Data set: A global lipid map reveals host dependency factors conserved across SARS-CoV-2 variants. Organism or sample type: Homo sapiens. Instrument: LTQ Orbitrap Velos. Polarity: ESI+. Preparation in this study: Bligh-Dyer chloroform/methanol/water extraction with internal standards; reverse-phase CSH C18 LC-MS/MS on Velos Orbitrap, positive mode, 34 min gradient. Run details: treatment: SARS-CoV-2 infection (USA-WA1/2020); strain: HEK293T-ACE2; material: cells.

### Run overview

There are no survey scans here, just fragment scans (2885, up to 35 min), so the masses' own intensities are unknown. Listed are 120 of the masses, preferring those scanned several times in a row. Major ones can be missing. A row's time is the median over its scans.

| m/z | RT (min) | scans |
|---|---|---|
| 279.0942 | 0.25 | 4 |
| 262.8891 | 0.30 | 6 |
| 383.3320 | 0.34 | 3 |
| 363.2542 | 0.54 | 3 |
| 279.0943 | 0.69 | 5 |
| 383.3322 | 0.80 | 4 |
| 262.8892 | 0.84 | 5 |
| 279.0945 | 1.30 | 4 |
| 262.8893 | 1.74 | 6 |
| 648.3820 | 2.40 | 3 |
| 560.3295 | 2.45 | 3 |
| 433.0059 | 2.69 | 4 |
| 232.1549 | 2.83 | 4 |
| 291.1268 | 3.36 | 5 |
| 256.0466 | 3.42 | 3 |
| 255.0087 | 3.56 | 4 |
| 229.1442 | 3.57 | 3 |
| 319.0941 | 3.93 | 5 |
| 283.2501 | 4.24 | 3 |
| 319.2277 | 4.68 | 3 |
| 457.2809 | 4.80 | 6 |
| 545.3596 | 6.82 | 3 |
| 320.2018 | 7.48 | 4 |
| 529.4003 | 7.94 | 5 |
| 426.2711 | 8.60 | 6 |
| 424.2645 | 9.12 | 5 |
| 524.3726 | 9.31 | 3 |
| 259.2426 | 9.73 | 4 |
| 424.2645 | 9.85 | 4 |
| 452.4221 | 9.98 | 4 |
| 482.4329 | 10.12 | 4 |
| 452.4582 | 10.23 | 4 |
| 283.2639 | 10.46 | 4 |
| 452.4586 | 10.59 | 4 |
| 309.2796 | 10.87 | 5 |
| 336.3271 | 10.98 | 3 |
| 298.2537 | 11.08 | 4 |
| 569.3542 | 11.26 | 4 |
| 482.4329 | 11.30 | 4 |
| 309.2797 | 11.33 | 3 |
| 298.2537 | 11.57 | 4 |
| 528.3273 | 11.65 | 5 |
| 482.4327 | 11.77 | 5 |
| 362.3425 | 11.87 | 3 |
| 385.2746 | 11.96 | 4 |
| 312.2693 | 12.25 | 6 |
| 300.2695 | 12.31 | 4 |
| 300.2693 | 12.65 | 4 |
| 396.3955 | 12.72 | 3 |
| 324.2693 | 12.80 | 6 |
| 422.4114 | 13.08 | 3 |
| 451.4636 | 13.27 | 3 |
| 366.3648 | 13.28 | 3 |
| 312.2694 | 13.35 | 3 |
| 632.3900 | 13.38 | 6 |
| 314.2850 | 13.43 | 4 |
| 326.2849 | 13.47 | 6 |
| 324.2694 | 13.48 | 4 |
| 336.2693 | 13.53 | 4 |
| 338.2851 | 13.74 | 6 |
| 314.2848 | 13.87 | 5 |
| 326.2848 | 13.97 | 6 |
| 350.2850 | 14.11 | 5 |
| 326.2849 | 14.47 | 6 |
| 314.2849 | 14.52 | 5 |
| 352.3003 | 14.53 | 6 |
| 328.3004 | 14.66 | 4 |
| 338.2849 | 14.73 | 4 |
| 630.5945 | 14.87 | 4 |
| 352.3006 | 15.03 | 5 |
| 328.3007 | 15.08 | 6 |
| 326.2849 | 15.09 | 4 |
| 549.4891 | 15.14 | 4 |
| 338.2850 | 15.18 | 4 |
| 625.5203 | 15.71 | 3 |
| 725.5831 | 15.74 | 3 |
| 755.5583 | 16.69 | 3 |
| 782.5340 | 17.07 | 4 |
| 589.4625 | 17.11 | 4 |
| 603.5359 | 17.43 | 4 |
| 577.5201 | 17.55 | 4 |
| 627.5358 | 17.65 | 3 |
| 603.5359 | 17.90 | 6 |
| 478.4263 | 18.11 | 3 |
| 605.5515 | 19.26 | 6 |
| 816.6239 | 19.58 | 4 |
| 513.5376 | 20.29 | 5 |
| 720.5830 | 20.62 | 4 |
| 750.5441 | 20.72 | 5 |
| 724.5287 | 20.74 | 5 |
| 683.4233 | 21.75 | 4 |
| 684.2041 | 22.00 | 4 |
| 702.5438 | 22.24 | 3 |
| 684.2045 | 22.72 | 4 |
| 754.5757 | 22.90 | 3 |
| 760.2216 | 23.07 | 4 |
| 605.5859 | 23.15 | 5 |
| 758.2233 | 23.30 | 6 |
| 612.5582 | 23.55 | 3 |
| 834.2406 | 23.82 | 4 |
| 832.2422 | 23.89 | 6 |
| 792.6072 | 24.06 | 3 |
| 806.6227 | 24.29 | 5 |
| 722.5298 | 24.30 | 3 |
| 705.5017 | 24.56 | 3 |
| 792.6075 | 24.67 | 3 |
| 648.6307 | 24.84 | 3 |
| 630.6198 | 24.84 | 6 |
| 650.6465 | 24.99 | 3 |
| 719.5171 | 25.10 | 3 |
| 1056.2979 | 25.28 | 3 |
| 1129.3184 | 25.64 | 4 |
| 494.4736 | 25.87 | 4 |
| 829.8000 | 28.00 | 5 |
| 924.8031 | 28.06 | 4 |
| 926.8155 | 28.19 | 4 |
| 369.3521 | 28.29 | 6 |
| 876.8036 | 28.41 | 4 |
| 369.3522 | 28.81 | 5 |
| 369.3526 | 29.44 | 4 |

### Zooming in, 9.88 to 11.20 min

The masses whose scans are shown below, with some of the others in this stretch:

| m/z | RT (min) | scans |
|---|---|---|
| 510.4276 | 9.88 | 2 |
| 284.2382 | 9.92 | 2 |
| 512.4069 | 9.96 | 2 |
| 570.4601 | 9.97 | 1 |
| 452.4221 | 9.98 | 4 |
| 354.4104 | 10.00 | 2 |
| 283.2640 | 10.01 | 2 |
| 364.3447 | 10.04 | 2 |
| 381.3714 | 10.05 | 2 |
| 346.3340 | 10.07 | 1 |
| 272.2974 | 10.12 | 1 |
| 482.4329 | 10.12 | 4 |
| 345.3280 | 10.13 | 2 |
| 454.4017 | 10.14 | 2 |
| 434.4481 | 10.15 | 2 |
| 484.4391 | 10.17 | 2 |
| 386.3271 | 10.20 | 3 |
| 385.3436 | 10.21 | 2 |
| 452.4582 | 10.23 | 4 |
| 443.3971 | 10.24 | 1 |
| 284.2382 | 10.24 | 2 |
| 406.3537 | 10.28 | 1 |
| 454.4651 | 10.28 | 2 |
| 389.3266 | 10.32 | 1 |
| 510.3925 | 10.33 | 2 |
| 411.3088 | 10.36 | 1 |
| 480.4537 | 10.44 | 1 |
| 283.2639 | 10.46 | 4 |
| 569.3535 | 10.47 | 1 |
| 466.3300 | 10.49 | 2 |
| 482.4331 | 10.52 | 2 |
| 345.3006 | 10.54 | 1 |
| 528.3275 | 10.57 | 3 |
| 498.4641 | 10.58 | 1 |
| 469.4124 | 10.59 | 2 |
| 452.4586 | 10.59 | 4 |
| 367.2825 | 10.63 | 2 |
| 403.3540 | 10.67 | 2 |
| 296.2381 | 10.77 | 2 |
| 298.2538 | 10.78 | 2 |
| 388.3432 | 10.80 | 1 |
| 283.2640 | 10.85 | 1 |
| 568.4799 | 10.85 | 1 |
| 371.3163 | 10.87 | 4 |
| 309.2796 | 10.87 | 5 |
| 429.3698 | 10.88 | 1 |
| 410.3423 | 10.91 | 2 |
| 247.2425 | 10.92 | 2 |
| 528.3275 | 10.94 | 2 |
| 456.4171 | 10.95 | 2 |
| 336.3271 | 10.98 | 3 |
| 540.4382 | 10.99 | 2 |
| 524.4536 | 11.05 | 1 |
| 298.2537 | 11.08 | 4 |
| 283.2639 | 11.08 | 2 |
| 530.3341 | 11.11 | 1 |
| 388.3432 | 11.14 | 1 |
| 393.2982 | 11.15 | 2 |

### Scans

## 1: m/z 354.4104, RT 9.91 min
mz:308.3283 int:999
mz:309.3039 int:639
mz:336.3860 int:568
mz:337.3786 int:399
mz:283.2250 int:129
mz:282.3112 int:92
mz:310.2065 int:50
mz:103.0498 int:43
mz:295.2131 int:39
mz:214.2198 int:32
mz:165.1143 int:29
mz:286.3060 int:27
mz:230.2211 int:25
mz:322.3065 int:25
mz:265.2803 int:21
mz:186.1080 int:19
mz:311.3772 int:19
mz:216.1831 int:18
Tentative composition C24H52N+. Much of the strong signal is not assigned to this ion.

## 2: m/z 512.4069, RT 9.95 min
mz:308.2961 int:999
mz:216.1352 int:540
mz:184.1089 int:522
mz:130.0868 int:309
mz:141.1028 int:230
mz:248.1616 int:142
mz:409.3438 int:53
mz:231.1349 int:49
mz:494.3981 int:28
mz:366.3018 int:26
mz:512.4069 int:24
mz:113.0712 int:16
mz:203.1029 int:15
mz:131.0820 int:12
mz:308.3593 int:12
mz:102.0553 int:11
Tentative composition C28H54N3O5+.
Peak formulas, by exact mass:
130.0868 C6H12NO2+
141.1028 C7H13N2O+
184.1089 C8H14N3O2+
216.1352 C9H18N3O3+
231.1349 C10H19N2O4+
248.1616 C10H22N3O4+
308.2961 C20H38NO+
409.3438 C24H45N2O3+ (loss of C4H9NO2)
512.4069 precursor

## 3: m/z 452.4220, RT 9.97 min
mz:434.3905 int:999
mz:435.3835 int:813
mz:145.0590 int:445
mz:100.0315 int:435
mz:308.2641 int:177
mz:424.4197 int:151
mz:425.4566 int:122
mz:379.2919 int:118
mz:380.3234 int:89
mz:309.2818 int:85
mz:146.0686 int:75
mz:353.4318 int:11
Ion formula C27H54N3O2+; adduct and structure open. This scan alone may not settle the call.

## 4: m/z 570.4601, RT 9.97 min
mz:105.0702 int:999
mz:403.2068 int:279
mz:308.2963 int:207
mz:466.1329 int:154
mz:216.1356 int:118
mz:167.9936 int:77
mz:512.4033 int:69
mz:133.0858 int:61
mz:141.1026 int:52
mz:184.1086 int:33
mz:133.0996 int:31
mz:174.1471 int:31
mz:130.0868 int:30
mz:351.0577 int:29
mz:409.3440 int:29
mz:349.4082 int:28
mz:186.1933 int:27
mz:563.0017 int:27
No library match. No formula scored well. By mass alone: 141.1026 C7H13N2O+, 105.0702 C8H9+.

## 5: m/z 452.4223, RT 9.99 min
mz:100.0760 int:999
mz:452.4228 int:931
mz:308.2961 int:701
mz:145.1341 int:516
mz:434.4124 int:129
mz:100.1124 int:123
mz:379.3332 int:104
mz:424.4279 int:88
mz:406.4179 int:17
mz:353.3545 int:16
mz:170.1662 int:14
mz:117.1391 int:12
Ion C27H54N3O2+, likely [M+H]+ of C27H53N3O2; structure open.
Peak formulas, by exact mass:
100.0760 C5H10NO+
100.1124 C6H14N+
145.1341 C7H17N2O+
308.2961 C20H38NO+ (loss of C7H16N2O)
379.3332 C23H43N2O2+ (loss of C4H11N)
424.4279 C26H54N3O+ (loss of CO)
434.4124 C27H52N3O+ (loss of H2O)
452.4228 precursor

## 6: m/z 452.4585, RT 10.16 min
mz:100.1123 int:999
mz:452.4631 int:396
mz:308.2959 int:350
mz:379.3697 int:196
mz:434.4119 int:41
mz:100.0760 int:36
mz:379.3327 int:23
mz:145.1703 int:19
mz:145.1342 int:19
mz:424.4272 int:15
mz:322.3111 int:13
Ion formula C28H58N3O+; adduct and structure open.
Peak formulas, by exact mass:
100.1123 C6H14N+
308.2959 C20H38NO+ (loss of C8H20N2)
379.3697 C24H47N2O+ (loss of C4H11N)
452.4631 precursor

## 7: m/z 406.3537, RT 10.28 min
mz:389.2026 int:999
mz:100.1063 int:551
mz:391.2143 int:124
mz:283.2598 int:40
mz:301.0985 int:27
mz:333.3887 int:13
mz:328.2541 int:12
Tentative composition C22H48NO5+. Another ion of the same compound would help confirm this. Much of the strong signal is not assigned to this ion.

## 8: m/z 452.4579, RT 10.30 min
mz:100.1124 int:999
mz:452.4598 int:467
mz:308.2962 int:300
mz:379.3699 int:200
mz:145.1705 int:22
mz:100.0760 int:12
Ion formula C28H58N3O+; adduct and structure open.
Peak formulas, by exact mass:
100.1124 C6H14N+
308.2962 C20H38NO+ (loss of C8H20N2)
379.3699 C24H47N2O+ (loss of C4H11N)
452.4598 precursor

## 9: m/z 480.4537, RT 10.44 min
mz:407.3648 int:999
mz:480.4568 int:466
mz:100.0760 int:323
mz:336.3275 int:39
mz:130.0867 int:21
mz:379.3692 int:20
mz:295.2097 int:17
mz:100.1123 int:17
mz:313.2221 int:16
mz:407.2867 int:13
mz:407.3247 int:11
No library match. Tentative formulas, best first: C29H58N3O2+ 0.52. If right, neutral C29H57N3O2, [M+H]+. Under C29H58N3O2+: peaks explained: 407.3648 C25H47N2O2+, 100.0760 C5H10NO+.

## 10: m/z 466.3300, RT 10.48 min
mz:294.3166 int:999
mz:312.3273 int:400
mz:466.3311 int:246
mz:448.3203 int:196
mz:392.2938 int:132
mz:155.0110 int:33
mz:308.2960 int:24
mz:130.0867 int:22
Ion C23H49NO6P+, likely [M+H]+ of C23H48NO6P; structure open.
Peak formulas, by exact mass:
294.3166 C20H40N+ (loss of C3H9O6P)
312.3273 C20H42NO+ (loss of C3H7O5P)
392.2938 C20H43NO4P+ (loss of C3H6O2)
448.3203 C23H47NO5P+ (loss of H2O)
466.3311 precursor

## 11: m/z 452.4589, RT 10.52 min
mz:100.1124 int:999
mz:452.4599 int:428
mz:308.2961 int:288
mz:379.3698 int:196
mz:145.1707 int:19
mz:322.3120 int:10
Ion formula C28H58N3O+; adduct and structure open.
Peak formulas, by exact mass:
100.1124 C6H14N+
308.2961 C20H38NO+ (loss of C8H20N2)
379.3698 C24H47N2O+ (loss of C4H11N)
452.4599 precursor

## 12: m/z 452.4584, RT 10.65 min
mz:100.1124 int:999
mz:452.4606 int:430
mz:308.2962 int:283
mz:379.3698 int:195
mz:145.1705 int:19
Ion formula C28H58N3O+; adduct and structure open.
Peak formulas, by exact mass:
100.1124 C6H14N+
308.2962 C20H38NO+ (loss of C8H20N2)
379.3698 C24H47N2O+ (loss of C4H11N)
452.4606 precursor

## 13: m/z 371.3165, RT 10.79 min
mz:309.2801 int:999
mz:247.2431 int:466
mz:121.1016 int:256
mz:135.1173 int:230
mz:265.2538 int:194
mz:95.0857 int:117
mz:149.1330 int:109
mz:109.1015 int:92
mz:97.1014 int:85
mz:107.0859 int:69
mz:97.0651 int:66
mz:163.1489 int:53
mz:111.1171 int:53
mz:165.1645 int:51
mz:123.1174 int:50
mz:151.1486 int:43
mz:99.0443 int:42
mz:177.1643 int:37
Ion C22H43O4+, likely [M+H]+ of C22H42O4; structure open.
Peak formulas, by exact mass:
95.0857 C7H11+
97.0651 C6H9O+
97.1014 C7H13+
99.0443 C5H7O2+
107.0859 C8H11+
109.1015 C8H13+
111.1171 C8H15+
121.1016 C9H13+
123.1174 C9H15+
135.1173 C10H15+
149.1330 C11H17+
151.1486 C11H19+
163.1489 C12H19+
165.1645 C12H21+
265.2538 C18H33O+ (loss of C4H10O3)
309.2801 C20H37O2+ (loss of C2H6O2)
Chance of each structure for C22H42O4 [M+H]+:
2-(2-hydroxyethoxy)ethyl (Z)-octadec-9-enoate, CCCCCCCCC=CCCCCCCCC(=O)OCCOCCO, p=0.48
something else, p=0.52

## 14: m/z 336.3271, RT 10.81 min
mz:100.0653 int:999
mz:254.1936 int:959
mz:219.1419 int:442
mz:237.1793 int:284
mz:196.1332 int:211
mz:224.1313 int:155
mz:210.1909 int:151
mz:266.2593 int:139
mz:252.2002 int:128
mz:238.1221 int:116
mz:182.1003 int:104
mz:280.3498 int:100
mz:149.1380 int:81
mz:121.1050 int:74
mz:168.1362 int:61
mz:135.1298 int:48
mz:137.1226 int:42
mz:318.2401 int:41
Tentative composition C22H42NO+. This scan alone may not settle the call. Much of the strong signal is not assigned to this ion.

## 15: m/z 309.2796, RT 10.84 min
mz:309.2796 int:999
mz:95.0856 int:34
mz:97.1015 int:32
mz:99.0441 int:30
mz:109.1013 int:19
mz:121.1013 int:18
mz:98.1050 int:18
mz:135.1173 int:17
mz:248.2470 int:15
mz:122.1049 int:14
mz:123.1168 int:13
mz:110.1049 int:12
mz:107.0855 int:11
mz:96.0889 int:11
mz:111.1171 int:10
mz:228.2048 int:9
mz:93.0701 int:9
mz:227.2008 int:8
Ion formula C20H37O2+; adduct and structure open.
Peak formulas, by exact mass:
93.0701 C7H9+
95.0856 C7H11+
97.1015 C7H13+
99.0441 C5H7O2+
107.0855 C8H11+
109.1013 C8H13+
111.1171 C8H15+ (loss of C12H22O2)
121.1013 C9H13+ (loss of C11H24O2)
123.1168 C9H15+ (loss of C11H22O2)
135.1173 C10H15+ (loss of C10H22O2)
227.2008 C14H27O2+ (loss of C6H10)
309.2796 precursor

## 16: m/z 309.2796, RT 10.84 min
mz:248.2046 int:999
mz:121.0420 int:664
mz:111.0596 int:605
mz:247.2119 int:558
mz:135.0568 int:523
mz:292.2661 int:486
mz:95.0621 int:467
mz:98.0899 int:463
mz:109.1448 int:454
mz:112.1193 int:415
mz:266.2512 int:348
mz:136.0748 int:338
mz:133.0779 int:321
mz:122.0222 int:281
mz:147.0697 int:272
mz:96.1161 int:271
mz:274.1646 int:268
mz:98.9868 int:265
Tentative composition C20H37O2+. Much of the strong signal is not assigned to this ion.

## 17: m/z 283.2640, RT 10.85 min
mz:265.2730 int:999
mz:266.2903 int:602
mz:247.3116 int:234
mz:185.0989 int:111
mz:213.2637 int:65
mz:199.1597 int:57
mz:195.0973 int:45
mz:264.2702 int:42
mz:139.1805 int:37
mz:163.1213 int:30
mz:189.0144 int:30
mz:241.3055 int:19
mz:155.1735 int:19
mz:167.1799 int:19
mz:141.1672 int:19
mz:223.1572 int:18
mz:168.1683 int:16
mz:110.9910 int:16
Tentative composition C18H35O2+. This scan alone may not settle the call. Much of the strong signal is not assigned to this ion.

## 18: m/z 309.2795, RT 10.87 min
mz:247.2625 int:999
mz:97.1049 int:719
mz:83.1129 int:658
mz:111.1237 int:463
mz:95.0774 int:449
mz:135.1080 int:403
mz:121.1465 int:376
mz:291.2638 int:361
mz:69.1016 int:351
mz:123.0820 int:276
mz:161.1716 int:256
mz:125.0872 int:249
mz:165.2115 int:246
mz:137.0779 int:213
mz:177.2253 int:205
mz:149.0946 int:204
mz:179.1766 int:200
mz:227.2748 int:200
Tentative composition C20H37O2+. Much of the strong signal is not assigned to this ion.

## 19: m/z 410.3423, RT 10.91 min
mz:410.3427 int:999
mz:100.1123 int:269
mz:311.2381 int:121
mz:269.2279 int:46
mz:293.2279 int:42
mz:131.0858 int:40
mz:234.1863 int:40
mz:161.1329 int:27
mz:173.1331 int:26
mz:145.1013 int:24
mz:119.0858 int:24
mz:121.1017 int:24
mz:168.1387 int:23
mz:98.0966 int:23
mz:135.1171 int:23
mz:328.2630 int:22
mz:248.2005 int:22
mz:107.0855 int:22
Ion C28H44NO+, likely [M+H]+ of C28H43NO; structure open.
Peak formulas, by exact mass:
98.0966 C6H12N+
100.1123 C6H14N+
107.0855 C8H11+
119.0858 C9H11+
121.1017 C9H13+
131.0858 C10H11+
135.1171 C10H15+
145.1013 C11H13+
161.1329 C12H17+
168.1387 C10H18NO+
173.1331 C13H17+
234.1863 C15H24NO+ (loss of C13H20)
269.2279 C20H29+ (loss of C8H15NO)
293.2279 C22H29+ (loss of C6H15NO)
311.2381 C22H31O+ (loss of C6H13N)
410.3427 precursor

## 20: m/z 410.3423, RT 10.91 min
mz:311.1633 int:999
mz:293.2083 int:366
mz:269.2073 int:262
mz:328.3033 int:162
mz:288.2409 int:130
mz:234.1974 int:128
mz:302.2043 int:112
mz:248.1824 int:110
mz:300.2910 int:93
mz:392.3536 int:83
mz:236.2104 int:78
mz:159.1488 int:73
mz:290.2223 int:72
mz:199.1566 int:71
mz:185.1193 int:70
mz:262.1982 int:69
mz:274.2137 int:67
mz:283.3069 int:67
Ion formula C28H44NO+; adduct and structure open. This scan alone may not settle the call. Much of the strong signal is not assigned to this ion.

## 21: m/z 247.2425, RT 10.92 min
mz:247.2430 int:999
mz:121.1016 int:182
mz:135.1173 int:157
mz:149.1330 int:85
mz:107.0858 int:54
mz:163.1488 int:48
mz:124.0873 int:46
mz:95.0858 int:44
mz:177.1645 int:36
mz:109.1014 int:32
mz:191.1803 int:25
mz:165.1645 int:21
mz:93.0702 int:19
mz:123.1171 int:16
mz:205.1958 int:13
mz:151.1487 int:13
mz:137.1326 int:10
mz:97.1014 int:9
Ion formula C18H31+; adduct and structure open.
Peak formulas, by exact mass:
93.0702 C7H9+ (loss of C11H22)
95.0858 C7H11+ (loss of C11H20)
97.1014 C7H13+ (loss of C11H18)
107.0858 C8H11+ (loss of C10H20)
109.1014 C8H13+ (loss of C10H18)
121.1016 C9H13+ (loss of C9H18)
123.1171 C9H15+ (loss of C9H16)
135.1173 C10H15+ (loss of C8H16)
137.1326 C10H17+ (loss of C8H14)
149.1330 C11H17+ (loss of C7H14)
151.1487 C11H19+ (loss of C7H12)
163.1488 C12H19+ (loss of C6H12)
165.1645 C12H21+ (loss of C6H10)
177.1645 C13H21+ (loss of C5H10)
191.1803 C14H23+ (loss of C4H8)
205.1958 C15H25+ (loss of C3H6)
247.2430 precursor

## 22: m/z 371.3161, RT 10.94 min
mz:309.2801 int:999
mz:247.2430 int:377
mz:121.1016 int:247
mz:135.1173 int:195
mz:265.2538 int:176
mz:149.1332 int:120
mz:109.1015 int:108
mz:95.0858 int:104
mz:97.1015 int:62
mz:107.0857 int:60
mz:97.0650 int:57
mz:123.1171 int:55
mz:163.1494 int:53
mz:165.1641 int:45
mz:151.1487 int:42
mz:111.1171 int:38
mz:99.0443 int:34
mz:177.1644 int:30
Ion C22H43O4+, likely [M+H]+ of C22H42O4; structure open.
Peak formulas, by exact mass:
95.0858 C7H11+
97.0650 C6H9O+
97.1015 C7H13+
107.0857 C8H11+
109.1015 C8H13+
121.1016 C9H13+
123.1171 C9H15+
135.1173 C10H15+
149.1332 C11H17+
151.1487 C11H19+
163.1494 C12H19+
165.1641 C12H21+
265.2538 C18H33O+ (loss of C4H10O3)
309.2801 C20H37O2+ (loss of C2H6O2)
Chance of each structure for C22H42O4 [M+H]+:
2-(2-hydroxyethoxy)ethyl (Z)-octadec-9-enoate, CCCCCCCCC=CCCCCCCCC(=O)OCCOCCO, p=0.48
something else, p=0.52

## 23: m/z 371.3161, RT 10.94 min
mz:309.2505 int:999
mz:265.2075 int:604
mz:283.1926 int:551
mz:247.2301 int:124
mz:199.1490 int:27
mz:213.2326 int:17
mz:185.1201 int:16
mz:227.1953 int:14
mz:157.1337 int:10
Ion formula C22H43O4+; adduct and structure open. This scan alone may not settle the call. Much of the strong signal is not assigned to this ion.

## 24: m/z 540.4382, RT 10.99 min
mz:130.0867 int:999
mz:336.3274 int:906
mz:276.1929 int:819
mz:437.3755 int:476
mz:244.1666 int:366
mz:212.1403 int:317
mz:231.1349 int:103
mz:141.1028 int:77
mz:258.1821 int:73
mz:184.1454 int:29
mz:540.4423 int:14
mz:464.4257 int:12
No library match. Tentative formulas, best first: C30H58N3O5+ 0.57. If right, neutral C30H57N3O5, [M+H]+. Under C30H58N3O5+: fragments: 437.3755 C26H49N2O3+, 336.3274 C22H42NO+, 276.1929 C12H26N3O4+, 258.1821 C12H24N3O3+, 244.1666 C11H22N3O3+, 231.1349 C10H19N2O4+, 212.1403 C10H18N3O2+, 141.1028 C7H13N2O+, 130.0867 C6H12NO2+.

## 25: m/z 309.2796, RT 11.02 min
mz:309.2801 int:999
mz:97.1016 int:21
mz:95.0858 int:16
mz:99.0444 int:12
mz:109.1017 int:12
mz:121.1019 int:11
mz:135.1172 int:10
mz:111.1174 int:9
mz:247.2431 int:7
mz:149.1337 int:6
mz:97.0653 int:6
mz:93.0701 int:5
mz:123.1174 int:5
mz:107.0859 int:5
Ion formula C20H37O2+; adduct and structure open.
Peak formulas, by exact mass:
93.0701 C7H9+
95.0858 C7H11+
97.0653 C6H9O+
97.1016 C7H13+
99.0444 C5H7O2+
107.0859 C8H11+
109.1017 C8H13+
111.1174 C8H15+ (loss of C12H22O2)
121.1019 C9H13+ (loss of C11H24O2)
123.1174 C9H15+ (loss of C11H22O2)
135.1172 C10H15+ (loss of C10H22O2)
149.1337 C11H17+ (loss of C9H20O2)
247.2431 C18H31+ (loss of C2H6O2)
309.2801 precursor

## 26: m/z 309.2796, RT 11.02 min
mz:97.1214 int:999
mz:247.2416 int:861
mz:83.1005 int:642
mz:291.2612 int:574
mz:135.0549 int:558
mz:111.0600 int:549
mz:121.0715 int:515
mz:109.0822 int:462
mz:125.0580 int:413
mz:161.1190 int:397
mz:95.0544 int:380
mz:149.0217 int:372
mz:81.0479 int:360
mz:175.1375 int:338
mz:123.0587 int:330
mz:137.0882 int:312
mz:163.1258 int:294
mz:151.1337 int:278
Tentative composition C20H37O2+. Much of the strong signal is not assigned to this ion.

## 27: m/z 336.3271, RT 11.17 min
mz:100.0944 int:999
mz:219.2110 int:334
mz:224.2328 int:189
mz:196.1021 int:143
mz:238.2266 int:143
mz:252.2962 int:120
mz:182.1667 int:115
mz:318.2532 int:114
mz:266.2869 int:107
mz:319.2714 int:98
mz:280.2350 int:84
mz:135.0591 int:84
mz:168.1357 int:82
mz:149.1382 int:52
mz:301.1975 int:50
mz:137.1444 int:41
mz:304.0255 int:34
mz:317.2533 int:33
Ion formula C22H42NO+; adduct and structure open. This scan alone may not settle the call. Much of the strong signal is not assigned to this ion.

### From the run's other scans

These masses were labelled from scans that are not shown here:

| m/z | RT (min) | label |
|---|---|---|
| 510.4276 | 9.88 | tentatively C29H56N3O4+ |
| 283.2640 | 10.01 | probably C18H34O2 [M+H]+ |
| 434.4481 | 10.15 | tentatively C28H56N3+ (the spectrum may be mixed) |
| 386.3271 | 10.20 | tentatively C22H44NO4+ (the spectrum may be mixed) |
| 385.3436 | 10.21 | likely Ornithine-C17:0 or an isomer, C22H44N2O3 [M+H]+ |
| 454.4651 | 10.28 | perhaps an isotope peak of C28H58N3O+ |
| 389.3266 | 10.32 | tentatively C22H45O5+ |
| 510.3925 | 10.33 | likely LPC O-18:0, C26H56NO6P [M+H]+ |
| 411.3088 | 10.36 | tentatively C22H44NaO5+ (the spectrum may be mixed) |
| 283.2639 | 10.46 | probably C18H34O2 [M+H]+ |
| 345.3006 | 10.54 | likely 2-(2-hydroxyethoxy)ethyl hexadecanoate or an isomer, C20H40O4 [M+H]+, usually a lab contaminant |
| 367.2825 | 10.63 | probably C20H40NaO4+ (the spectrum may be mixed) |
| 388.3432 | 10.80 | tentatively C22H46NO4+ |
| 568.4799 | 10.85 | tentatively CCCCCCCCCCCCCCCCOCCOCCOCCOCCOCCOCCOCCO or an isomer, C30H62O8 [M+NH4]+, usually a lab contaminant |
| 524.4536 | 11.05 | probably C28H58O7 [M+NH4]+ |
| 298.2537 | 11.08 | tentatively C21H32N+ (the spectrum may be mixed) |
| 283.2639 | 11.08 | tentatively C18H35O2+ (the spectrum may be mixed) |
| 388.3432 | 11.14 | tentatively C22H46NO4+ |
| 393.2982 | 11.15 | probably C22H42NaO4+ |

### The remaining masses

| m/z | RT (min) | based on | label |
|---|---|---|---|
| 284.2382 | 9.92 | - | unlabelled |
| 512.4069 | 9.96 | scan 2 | tentatively C28H54N3O5+ |
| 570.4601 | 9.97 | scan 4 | unlabelled |
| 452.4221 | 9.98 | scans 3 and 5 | probably C27H53N3O2 [M+H]+ |
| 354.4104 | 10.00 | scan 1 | tentatively C24H52N+ (the spectrum may be mixed) |
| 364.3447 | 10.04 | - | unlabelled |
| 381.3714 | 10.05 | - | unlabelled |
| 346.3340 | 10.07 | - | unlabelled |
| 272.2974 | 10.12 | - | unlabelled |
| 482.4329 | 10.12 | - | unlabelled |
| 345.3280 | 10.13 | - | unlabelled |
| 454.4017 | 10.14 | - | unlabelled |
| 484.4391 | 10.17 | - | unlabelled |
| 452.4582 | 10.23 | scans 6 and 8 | C28H58N3O+ |
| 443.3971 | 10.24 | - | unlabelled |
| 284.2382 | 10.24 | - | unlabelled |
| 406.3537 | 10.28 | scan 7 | tentatively C22H48NO5+ (the spectrum may be mixed), in a PEG-type series, so probably a contaminant |
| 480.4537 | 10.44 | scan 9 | unlabelled |
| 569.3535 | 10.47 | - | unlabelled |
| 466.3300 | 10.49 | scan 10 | probably C23H48NO6P [M+H]+ |
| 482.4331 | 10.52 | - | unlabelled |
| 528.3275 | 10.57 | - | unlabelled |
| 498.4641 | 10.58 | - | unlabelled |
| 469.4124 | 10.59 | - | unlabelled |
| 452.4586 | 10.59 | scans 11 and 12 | C28H58N3O+ |
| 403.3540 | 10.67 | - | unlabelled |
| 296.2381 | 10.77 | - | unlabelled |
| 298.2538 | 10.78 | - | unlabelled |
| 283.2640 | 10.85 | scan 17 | tentatively C18H35O2+ (the spectrum may be mixed) |
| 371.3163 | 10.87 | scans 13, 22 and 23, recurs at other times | probably C22H42O4 [M+H]+ (perhaps background, or a peak's tail) |
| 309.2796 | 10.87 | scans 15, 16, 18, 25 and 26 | C20H37O2+ |
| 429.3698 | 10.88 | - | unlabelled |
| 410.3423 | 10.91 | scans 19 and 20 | probably C28H43NO [M+H]+ |
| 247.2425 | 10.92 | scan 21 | C18H31+ |
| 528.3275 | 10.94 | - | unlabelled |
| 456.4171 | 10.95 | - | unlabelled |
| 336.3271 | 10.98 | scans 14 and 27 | tentatively C22H42NO+ (the spectrum may be mixed) |
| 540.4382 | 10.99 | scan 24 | unlabelled |
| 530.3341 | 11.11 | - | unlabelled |